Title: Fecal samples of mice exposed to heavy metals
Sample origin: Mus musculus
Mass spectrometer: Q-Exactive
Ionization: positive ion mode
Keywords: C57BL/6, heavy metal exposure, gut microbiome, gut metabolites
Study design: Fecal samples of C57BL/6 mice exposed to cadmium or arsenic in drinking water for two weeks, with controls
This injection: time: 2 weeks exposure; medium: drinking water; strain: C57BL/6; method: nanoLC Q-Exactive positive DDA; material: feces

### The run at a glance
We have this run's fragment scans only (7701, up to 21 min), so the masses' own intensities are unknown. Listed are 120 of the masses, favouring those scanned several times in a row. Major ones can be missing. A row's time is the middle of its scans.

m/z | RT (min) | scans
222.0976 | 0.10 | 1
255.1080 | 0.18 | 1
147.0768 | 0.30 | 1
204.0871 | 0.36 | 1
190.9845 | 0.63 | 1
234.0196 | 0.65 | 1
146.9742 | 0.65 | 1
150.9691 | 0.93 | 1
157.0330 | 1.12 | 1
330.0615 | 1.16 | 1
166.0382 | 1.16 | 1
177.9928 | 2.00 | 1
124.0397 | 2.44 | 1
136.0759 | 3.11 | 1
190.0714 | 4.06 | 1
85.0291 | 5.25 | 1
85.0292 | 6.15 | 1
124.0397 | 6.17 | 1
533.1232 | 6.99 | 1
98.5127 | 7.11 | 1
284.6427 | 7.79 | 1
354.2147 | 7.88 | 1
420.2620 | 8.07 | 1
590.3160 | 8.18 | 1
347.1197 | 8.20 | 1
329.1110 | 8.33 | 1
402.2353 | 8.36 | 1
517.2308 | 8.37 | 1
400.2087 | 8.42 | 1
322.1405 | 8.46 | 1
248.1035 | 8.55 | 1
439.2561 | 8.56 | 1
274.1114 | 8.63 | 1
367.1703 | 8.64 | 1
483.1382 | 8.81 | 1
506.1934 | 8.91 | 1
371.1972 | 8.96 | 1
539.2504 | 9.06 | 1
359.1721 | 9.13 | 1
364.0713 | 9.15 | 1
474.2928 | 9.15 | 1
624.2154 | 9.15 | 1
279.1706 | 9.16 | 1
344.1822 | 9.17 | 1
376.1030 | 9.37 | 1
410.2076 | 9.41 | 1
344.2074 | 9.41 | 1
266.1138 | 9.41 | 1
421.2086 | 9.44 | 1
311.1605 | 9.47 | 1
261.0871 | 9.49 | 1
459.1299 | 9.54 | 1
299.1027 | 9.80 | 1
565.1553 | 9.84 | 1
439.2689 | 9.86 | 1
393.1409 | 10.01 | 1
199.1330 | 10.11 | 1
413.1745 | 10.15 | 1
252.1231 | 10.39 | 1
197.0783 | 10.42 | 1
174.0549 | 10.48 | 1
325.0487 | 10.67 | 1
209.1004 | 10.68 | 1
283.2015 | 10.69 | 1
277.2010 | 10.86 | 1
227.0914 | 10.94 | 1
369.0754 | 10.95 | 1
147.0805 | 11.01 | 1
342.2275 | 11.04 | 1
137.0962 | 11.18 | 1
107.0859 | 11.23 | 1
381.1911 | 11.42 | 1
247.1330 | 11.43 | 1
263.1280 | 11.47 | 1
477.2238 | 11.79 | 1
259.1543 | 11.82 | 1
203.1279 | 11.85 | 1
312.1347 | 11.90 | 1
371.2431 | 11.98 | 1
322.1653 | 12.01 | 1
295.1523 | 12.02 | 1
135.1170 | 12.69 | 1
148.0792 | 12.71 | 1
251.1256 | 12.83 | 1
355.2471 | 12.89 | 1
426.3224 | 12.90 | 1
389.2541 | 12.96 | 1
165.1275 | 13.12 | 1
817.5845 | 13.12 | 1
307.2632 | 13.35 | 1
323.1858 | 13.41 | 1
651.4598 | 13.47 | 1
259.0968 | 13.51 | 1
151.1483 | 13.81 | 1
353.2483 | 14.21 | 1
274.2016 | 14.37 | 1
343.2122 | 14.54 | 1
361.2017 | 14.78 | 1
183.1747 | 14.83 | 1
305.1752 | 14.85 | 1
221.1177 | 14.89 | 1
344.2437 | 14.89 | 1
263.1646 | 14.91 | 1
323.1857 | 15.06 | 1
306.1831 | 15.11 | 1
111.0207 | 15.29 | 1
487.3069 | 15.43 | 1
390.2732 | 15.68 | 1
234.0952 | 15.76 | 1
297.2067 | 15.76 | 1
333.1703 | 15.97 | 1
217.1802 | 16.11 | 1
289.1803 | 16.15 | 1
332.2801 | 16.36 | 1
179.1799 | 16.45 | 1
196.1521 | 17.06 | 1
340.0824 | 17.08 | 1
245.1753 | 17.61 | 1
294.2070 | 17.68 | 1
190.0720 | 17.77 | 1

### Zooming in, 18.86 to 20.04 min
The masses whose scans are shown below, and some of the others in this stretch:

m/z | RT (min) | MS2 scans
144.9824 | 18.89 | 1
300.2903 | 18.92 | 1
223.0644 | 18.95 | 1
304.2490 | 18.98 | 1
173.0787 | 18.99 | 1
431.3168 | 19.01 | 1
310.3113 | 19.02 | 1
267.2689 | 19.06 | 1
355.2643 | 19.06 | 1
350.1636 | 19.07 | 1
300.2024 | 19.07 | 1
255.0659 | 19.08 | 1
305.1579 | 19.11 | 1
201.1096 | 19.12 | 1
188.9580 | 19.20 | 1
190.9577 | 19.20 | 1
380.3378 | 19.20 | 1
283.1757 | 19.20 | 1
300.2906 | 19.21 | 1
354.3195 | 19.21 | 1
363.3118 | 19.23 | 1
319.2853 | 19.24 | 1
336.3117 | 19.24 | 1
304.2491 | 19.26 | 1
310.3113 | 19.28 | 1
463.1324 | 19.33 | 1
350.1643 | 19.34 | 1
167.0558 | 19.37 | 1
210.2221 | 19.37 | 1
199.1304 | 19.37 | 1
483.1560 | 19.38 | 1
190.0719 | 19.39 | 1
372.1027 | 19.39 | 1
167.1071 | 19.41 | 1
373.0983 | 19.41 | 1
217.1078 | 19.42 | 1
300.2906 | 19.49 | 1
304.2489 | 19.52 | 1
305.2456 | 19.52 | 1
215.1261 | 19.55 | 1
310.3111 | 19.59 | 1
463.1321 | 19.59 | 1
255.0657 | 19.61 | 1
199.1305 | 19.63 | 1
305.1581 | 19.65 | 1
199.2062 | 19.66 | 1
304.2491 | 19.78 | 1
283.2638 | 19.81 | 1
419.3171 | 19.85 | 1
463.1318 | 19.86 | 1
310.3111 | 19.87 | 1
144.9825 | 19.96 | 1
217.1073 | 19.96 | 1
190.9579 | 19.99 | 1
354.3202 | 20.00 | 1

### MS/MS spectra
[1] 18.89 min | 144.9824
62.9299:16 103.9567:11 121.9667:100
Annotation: Likely inorganic or metal-containing ion. (p = 0.80)

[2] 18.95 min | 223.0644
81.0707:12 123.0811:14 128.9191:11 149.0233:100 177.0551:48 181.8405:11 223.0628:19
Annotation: Likely calcium adduct ion: CaC10H15O3+. This scan alone may not settle the call. (p = 0.78)

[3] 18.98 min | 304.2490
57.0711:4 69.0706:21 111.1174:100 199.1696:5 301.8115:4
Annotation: Likely 2,2,4-Trimethyl-1,3-pentadienol diisobutyrate, CC(C)C(=O)OCC(C)(C)C(OC(=O)C(C)C)C(C)C (C16H30O4, [M+NH4]+). (p = 0.87). Likely class: Carboxylic acids and derivatives.
Peak formulas, by exact mass:
199.1696 = C12H23O2+
111.1174 = C8H15+
69.0706 = C5H9+
Structure candidates for C16H30O4 [M+NH4]+, most likely first:
2,2,4-Trimethyl-1,3-pentadienol diisobutyrate, CC(C)C(=O)OCC(C)(C)C(OC(=O)C(C)C)C(C)C, p=87%
(3-butanoyloxy-2,2,4-trimethylpentyl) butanoate, CCCC(=O)OCC(C)(C)C(OC(=O)CCC)C(C)C, p=4%
none of these, p=9%

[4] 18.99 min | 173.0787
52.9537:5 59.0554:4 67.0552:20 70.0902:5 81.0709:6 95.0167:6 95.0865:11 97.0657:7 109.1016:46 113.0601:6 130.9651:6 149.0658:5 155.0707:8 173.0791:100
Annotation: Ion formula probably C6H14NaO4+.

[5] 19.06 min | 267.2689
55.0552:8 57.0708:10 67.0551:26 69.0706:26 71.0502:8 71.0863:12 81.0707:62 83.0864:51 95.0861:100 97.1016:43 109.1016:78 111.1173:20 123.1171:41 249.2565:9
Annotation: Tentatively the lipid FOH 18:2 (C18H34O, [M+H]+). (p = 0.53).
Peak formulas, by exact mass:
123.1171 = C9H15+
111.1173 = C8H15+
109.1016 = C8H13+
97.1016 = C7H13+
95.0861 = C7H11+
83.0864 = C6H11+
81.0707 = C6H9+
71.0863 = C5H11+
71.0502 = C4H7O+
69.0706 = C5H9+
67.0551 = C5H7+
57.0708 = C4H9+
55.0552 = C4H7+

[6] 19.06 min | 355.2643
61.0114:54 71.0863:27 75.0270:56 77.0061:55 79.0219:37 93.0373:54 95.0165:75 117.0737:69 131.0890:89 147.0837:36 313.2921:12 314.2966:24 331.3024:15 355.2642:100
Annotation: The ion is C24H35O2+. This scan alone may not settle the call. Some main peaks are unassigned, so the spectrum may be mixed.

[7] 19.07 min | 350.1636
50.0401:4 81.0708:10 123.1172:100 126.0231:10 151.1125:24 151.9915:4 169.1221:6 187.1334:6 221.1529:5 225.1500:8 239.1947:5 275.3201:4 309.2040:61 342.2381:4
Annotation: Small ions: 151.1125 C10H15O+, 123.1172 C9H15+, 81.0708 C6H9+.

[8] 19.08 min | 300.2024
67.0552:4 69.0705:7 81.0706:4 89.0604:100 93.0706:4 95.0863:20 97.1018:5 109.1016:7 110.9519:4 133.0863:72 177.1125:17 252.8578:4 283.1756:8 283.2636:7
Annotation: Likely Hexaethylene glycol, OCCOCCOCCOCCOCCOCCO (C12H26O7, [M+NH4]+). (p = 0.89). Likely class: Organooxygen compounds.
Peak formulas, by exact mass:
283.1756 = C12H27O7+ (loss of NH3)
133.0863 = C6H13O3+
109.1016 = C8H13+
97.1018 = C7H13+
95.0863 = C7H11+
89.0604 = C4H9O2+
81.0706 = C6H9+
69.0705 = C5H9+
67.0552 = C5H7+
Structure candidates for C12H26O7 [M+NH4]+, most likely first:
Hexaethylene glycol, OCCOCCOCCOCCOCCOCCO, p=89%
none of these, p=11%

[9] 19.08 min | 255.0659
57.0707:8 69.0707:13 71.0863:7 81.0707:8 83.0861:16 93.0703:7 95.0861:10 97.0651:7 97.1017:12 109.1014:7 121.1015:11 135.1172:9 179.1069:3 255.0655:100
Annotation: Small ions: 71.0863 C5H11+, 69.0707 C5H9+, 57.0707 C4H9+.

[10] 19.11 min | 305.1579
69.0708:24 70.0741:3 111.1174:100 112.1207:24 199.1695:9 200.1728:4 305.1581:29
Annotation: Likely Hexaethylene glycol, OCCOCCOCCOCCOCCOCCO (C12H26O7, [M+Na]+). (p = 0.84). Likely class: Organooxygen compounds. This ion alone may not settle the call.
Peak formulas, by exact mass:
305.1581 = C12H26NaO7+ precursor
111.1174 = C8H15+
69.0708 = C5H9+

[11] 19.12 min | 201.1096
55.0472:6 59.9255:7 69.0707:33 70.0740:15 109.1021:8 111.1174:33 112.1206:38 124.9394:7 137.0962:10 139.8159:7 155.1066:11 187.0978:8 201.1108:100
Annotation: Unknown.

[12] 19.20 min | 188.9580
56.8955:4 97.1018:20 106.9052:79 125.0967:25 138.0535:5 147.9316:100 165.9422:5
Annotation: Likely inorganic or metal-containing ion. (p = 0.80)

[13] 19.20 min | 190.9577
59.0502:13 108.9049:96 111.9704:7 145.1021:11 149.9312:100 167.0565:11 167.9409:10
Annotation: Not annotated.

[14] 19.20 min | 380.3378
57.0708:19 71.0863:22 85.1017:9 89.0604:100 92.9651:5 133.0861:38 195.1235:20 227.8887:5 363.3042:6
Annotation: Likely 3,6,9,12-Tetraoxatetracosan-1-ol, CCCCCCCCCCCCOCCOCCOCCOCCO or a close isomer (C20H42O5, [M+NH4]+). (p = 0.80). Likely class: Organooxygen compounds.
Peak formulas, by exact mass:
195.1235 = C8H19O5+
85.1017 = C6H13+
71.0863 = C5H11+
57.0708 = C4H9+

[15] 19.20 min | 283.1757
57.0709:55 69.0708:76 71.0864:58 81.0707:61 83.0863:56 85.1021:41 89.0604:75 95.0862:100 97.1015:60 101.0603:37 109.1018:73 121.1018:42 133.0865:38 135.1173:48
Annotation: Ion C12H27O7+, likely [M+H]+ of C12H26O7; structure open. (p = 0.76).
Peak formulas, by exact mass:
135.1173 = C10H15+
133.0865 = C6H13O3+
121.1018 = C9H13+
109.1018 = C8H13+
101.0603 = C5H9O2+
97.1015 = C7H13+
95.0862 = C7H11+
89.0604 = C4H9O2+
85.1021 = C6H13+
83.0863 = C6H11+
81.0707 = C6H9+
71.0864 = C5H11+
69.0708 = C5H9+
57.0709 = C4H9+
Structure candidates for C12H26O7 [M+H]+, most likely first:
Hexaethylene glycol, OCCOCCOCCOCCOCCOCCO, p=29%
none of these, p=71%

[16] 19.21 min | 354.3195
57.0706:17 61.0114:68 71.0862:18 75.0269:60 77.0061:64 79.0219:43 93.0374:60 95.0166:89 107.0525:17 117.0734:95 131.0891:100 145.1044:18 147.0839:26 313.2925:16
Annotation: Small ions: 71.0862 C5H11+, 57.0706 C4H9+.

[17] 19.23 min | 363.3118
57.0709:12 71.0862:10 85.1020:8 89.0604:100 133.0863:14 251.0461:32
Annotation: Appears at about the same time as scan 14, and together they fit one molecule, C20H42O5, as [M+NH4]+ there and [M+H]+ here. Likely 3,6,9,12-Tetraoxatetracosan-1-ol, CCCCCCCCCCCCOCCOCCOCCOCCO or a close isomer (C20H42O5, [M+H]+). (p = 0.88). Likely class: Organooxygen compounds.
Peak formulas, by exact mass:
85.1020 = C6H13+
71.0862 = C5H11+
57.0709 = C4H9+

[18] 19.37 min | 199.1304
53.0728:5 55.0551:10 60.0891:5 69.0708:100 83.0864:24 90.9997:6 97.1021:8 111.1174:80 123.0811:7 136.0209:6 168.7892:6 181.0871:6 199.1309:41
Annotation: Small ions: 123.0811 C8H11O+.

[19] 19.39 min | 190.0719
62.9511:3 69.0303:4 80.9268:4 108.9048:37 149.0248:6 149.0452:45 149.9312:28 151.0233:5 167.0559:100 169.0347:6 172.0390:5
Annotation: Likely siloxane background ion. (p = 0.95)

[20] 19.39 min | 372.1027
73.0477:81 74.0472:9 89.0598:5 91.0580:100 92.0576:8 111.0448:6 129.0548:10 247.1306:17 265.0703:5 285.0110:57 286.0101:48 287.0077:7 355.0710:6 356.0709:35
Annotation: Likely metal adduct ion. (p = 0.93)

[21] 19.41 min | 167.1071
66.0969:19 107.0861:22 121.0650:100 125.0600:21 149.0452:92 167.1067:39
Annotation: Ion C10H15O2+, likely [M+H]+ of C10H14O2; structure open. (p = 0.89).
Peak formulas, by exact mass:
167.1067 = C10H15O2+ precursor
125.0600 = C7H9O2+ (loss of C3H6)
121.0650 = C8H9O+ (loss of C2H6O)
107.0861 = C8H11+ (loss of C2H4O2)
Structure candidates for C10H14O2 [M+H]+, most likely first:
3-(2-ethoxyethyl)phenol, CCOCCc1cccc(O)c1, p=37%
3-(4-methoxyphenyl)propan-1-ol, COc1ccc(CCCO)cc1, p=17%
none of these, p=46%

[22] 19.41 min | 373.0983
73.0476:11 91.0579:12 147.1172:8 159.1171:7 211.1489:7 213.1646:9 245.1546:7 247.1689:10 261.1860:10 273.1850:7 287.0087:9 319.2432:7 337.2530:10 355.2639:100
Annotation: Small ions: 159.1171 C12H15+, 147.1172 C11H15+.

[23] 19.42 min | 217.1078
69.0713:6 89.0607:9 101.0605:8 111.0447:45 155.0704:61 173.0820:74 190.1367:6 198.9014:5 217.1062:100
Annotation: Tentative formulas, best first: C10H17O5+, score 0.86. The first would be C10H16O5 as [M+H]+. Under C10H17O5+: assigned product ions: 173.0820 C8H13O4+, 155.0704 C8H11O3+, 111.0447 C6H7O2+, 101.0605 C5H9O2+, 89.0607 C4H9O2+.

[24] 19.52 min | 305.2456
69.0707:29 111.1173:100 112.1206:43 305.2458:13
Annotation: Ion C18H34NaO2+, likely [M+Na]+ of C18H34O2; structure open. This ion alone may not settle the call. (p = 0.73).
Peak formulas, by exact mass:
305.2458 = C18H34NaO2+ precursor
111.1173 = C8H15+
69.0707 = C5H9+

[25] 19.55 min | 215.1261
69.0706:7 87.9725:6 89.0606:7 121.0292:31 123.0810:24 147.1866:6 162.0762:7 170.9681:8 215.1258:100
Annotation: Small ions: 89.0606 C4H9O2+. Often a marker: 89.0606 (polyethylene glycol unit); isomers are possible.

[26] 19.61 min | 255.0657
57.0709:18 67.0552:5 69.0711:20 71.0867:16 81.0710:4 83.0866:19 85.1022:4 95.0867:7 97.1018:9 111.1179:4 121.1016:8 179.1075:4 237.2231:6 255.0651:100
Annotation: Small ions: 95.0867 C7H11+, 85.1022 C6H13+, 83.0866 C6H11+, 81.0710 C6H9+, 71.0867 C5H11+, 69.0711 C5H9+, 67.0552 C5H7+, 57.0709 C4H9+.

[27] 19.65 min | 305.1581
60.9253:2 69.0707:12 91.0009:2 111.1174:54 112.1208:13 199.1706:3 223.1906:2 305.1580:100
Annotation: Likely Hexaethylene glycol, OCCOCCOCCOCCOCCOCCO (C12H26O7, [M+Na]+). This ion alone may not settle the call. (p = 0.78).
Peak formulas, by exact mass:
305.1580 = C12H26NaO7+ precursor
111.1174 = C8H15+
69.0707 = C5H9+

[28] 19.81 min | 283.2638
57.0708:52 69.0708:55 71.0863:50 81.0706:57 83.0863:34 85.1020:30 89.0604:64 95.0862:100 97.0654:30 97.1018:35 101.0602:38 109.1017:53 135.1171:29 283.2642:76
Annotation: Ion C18H35O2+, likely [M+H]+ of C18H34O2; structure open. (p = 0.82).
Peak formulas, by exact mass:
283.2642 = C18H35O2+ precursor
135.1171 = C10H15+
109.1017 = C8H13+
101.0602 = C5H9O2+
97.1018 = C7H13+
97.0654 = C6H9O+
95.0862 = C7H11+
85.1020 = C6H13+
83.0863 = C6H11+
81.0706 = C6H9+
71.0863 = C5H11+
69.0708 = C5H9+
57.0708 = C4H9+

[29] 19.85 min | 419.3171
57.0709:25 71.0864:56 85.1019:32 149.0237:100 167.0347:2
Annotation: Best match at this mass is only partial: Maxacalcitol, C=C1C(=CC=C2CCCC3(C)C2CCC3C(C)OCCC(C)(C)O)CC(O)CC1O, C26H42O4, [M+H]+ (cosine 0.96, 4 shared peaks). Tentative formulas, best first: C26H43O4+, score 0.88. The first would be C26H42O4 as [M+H]+. Under C26H43O4+: assigned product ions: 149.0237 C8H5O3+, 85.1019 C6H13+, 71.0864 C5H11+, 57.0709 C4H9+.

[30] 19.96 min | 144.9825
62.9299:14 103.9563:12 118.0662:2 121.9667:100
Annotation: Likely inorganic or metal-containing ion. (p = 0.80)

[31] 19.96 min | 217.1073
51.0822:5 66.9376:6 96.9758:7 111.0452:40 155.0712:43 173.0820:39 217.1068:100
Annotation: The ion is C10H17O5+. This scan alone may not settle the call. (p = 0.93).
Peak formulas, by exact mass:
217.1068 = C10H17O5+ precursor
173.0820 = C8H13O4+ (loss of C2H4O)
155.0712 = C8H11O3+ (loss of C2H6O2)
111.0452 = C6H7O2+
Structure candidates, most likely first:
bis(2-hydroxyethyl) hexanedioate, O=C(CCCCC(=O)OCCO)OCCO as [M+H-H2O]+, p=11%
Lactone G (AA-DEG), O=C1CCCCC(=O)OCCOCCO1 as [M+H]+, p=11%
6-[2-(2-hydroxyethoxy)ethoxy]-6-oxohexanoic acid, O=C(O)CCCCC(=O)OCCOCCO as [M+H-H2O]+, p=8%
none of these, p=70%

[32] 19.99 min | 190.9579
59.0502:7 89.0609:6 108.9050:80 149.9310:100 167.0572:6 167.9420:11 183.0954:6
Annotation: Unknown.

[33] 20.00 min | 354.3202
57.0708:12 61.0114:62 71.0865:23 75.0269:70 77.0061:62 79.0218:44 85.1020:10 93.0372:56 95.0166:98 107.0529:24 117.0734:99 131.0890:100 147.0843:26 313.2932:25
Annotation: Small ions: 85.1020 C6H13+, 71.0865 C5H11+, 57.0708 C4H9+.

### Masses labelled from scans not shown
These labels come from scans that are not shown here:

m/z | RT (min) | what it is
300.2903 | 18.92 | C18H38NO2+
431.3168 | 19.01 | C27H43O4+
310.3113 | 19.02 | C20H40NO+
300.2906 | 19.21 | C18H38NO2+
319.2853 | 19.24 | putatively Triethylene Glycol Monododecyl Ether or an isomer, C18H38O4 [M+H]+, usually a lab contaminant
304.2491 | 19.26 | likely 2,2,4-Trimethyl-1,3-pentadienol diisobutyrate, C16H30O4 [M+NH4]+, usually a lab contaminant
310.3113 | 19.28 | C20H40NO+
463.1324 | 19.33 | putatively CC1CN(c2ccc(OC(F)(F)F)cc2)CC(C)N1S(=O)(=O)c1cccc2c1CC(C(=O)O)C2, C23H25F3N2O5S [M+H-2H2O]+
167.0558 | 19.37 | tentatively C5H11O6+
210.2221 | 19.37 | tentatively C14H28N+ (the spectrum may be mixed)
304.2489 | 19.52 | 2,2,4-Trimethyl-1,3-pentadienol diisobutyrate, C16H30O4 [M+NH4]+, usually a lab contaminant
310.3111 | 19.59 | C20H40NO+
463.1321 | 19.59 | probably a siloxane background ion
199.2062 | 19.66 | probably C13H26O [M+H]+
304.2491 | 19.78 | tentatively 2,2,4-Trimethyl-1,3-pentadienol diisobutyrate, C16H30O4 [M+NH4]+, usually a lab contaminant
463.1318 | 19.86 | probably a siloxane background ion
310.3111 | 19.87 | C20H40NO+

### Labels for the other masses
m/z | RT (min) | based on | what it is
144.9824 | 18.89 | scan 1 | probably an inorganic or metal-containing ion
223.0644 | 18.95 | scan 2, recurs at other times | probably a calcium adduct ion (perhaps background, or a peak's tail)
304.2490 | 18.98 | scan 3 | likely 2,2,4-Trimethyl-1,3-pentadienol diisobutyrate, C16H30O4 [M+NH4]+, usually a lab contaminant
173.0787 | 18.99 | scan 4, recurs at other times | tentatively C6H14NaO4+ (perhaps background, or a peak's tail)
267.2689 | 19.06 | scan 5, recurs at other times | tentatively FOH 18:2, C18H34O [M+H]+ (perhaps background, or a peak's tail)
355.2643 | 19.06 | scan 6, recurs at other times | probably C24H35O2+ (the spectrum may be mixed) (perhaps background, or a peak's tail)
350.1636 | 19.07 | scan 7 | unlabelled
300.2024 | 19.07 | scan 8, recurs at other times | likely Hexaethylene glycol, C12H26O7 [M+NH4]+, usually a lab contaminant (perhaps background, or a peak's tail)
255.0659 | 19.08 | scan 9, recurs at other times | unlabelled (perhaps background, or a peak's tail)
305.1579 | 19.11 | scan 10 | likely Hexaethylene glycol, C12H26O7 [M+Na]+, usually a lab contaminant
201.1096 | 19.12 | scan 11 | unlabelled
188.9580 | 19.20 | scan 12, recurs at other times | probably an inorganic or metal-containing ion (perhaps background, or a peak's tail)
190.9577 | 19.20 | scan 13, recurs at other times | unlabelled (perhaps background, or a peak's tail)
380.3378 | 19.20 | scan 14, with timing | probably [M+NH4]+ of the molecule that gives 363.3118 (likely 3,6,9,12-Tetraoxatetracosan-1-ol or an isomer), usually a lab contaminant
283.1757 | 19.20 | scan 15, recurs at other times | probably C12H26O7 [M+H]+ (perhaps background, or a peak's tail)
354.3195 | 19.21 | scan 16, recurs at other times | unlabelled (perhaps background, or a peak's tail)
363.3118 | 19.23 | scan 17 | likely 3,6,9,12-Tetraoxatetracosan-1-ol or an isomer, C20H42O5 [M+H]+, usually a lab contaminant
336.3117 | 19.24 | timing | probably [M+NH4]+ of the molecule that gives 319.2853 (putatively Triethylene Glycol Monododecyl Ether or an isomer), usually a lab contaminant
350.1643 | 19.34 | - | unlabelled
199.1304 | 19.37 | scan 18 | unlabelled
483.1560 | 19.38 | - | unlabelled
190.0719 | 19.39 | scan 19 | probably a siloxane background ion
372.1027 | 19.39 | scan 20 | probably a metal adduct ion
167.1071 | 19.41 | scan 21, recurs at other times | probably C10H14O2 [M+H]+ (perhaps background, or a peak's tail)
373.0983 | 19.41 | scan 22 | unlabelled
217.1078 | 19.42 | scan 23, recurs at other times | unlabelled (perhaps background, or a peak's tail)
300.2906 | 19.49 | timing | probably [M+NH4]+ of the molecule that gives 305.2456 (C18H34O2)
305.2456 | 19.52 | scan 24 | probably C18H34O2 [M+Na]+
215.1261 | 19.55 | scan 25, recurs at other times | unlabelled (perhaps background, or a peak's tail)
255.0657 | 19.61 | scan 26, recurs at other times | unlabelled (perhaps background, or a peak's tail)
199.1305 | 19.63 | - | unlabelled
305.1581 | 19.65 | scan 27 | likely Hexaethylene glycol, C12H26O7 [M+Na]+, usually a lab contaminant
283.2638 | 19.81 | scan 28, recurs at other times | probably C18H34O2 [M+H]+ (perhaps background, or a peak's tail)
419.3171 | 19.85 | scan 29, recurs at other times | unlabelled (perhaps background, or a peak's tail)
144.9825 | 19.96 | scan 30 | probably an inorganic or metal-containing ion
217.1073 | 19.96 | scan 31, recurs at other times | probably C10H17O5+ (perhaps background, or a peak's tail)
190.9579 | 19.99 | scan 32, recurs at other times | unlabelled (perhaps background, or a peak's tail)
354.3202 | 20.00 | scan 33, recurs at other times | unlabelled (perhaps background, or a peak's tail)

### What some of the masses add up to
- At 19.23 min, 2 masses probably come from one molecule, likely 3,6,9,12-Tetraoxatetracosan-1-ol or an isomer (C20H42O5), usually a lab contaminant: 363.3118 [M+H]+ and 380.3378 [M+NH4]+.
- At 19.24 min, 2 masses probably come from one molecule, putatively Triethylene Glycol Monododecyl Ether or an isomer (C18H38O4), usually a lab contaminant: 319.2853 [M+H]+ and 336.3117 [M+NH4]+.
- At 19.52 min, 2 masses probably come from one molecule, C18H34O2: 305.2456 [M+Na]+ and 300.2906 [M+NH4]+.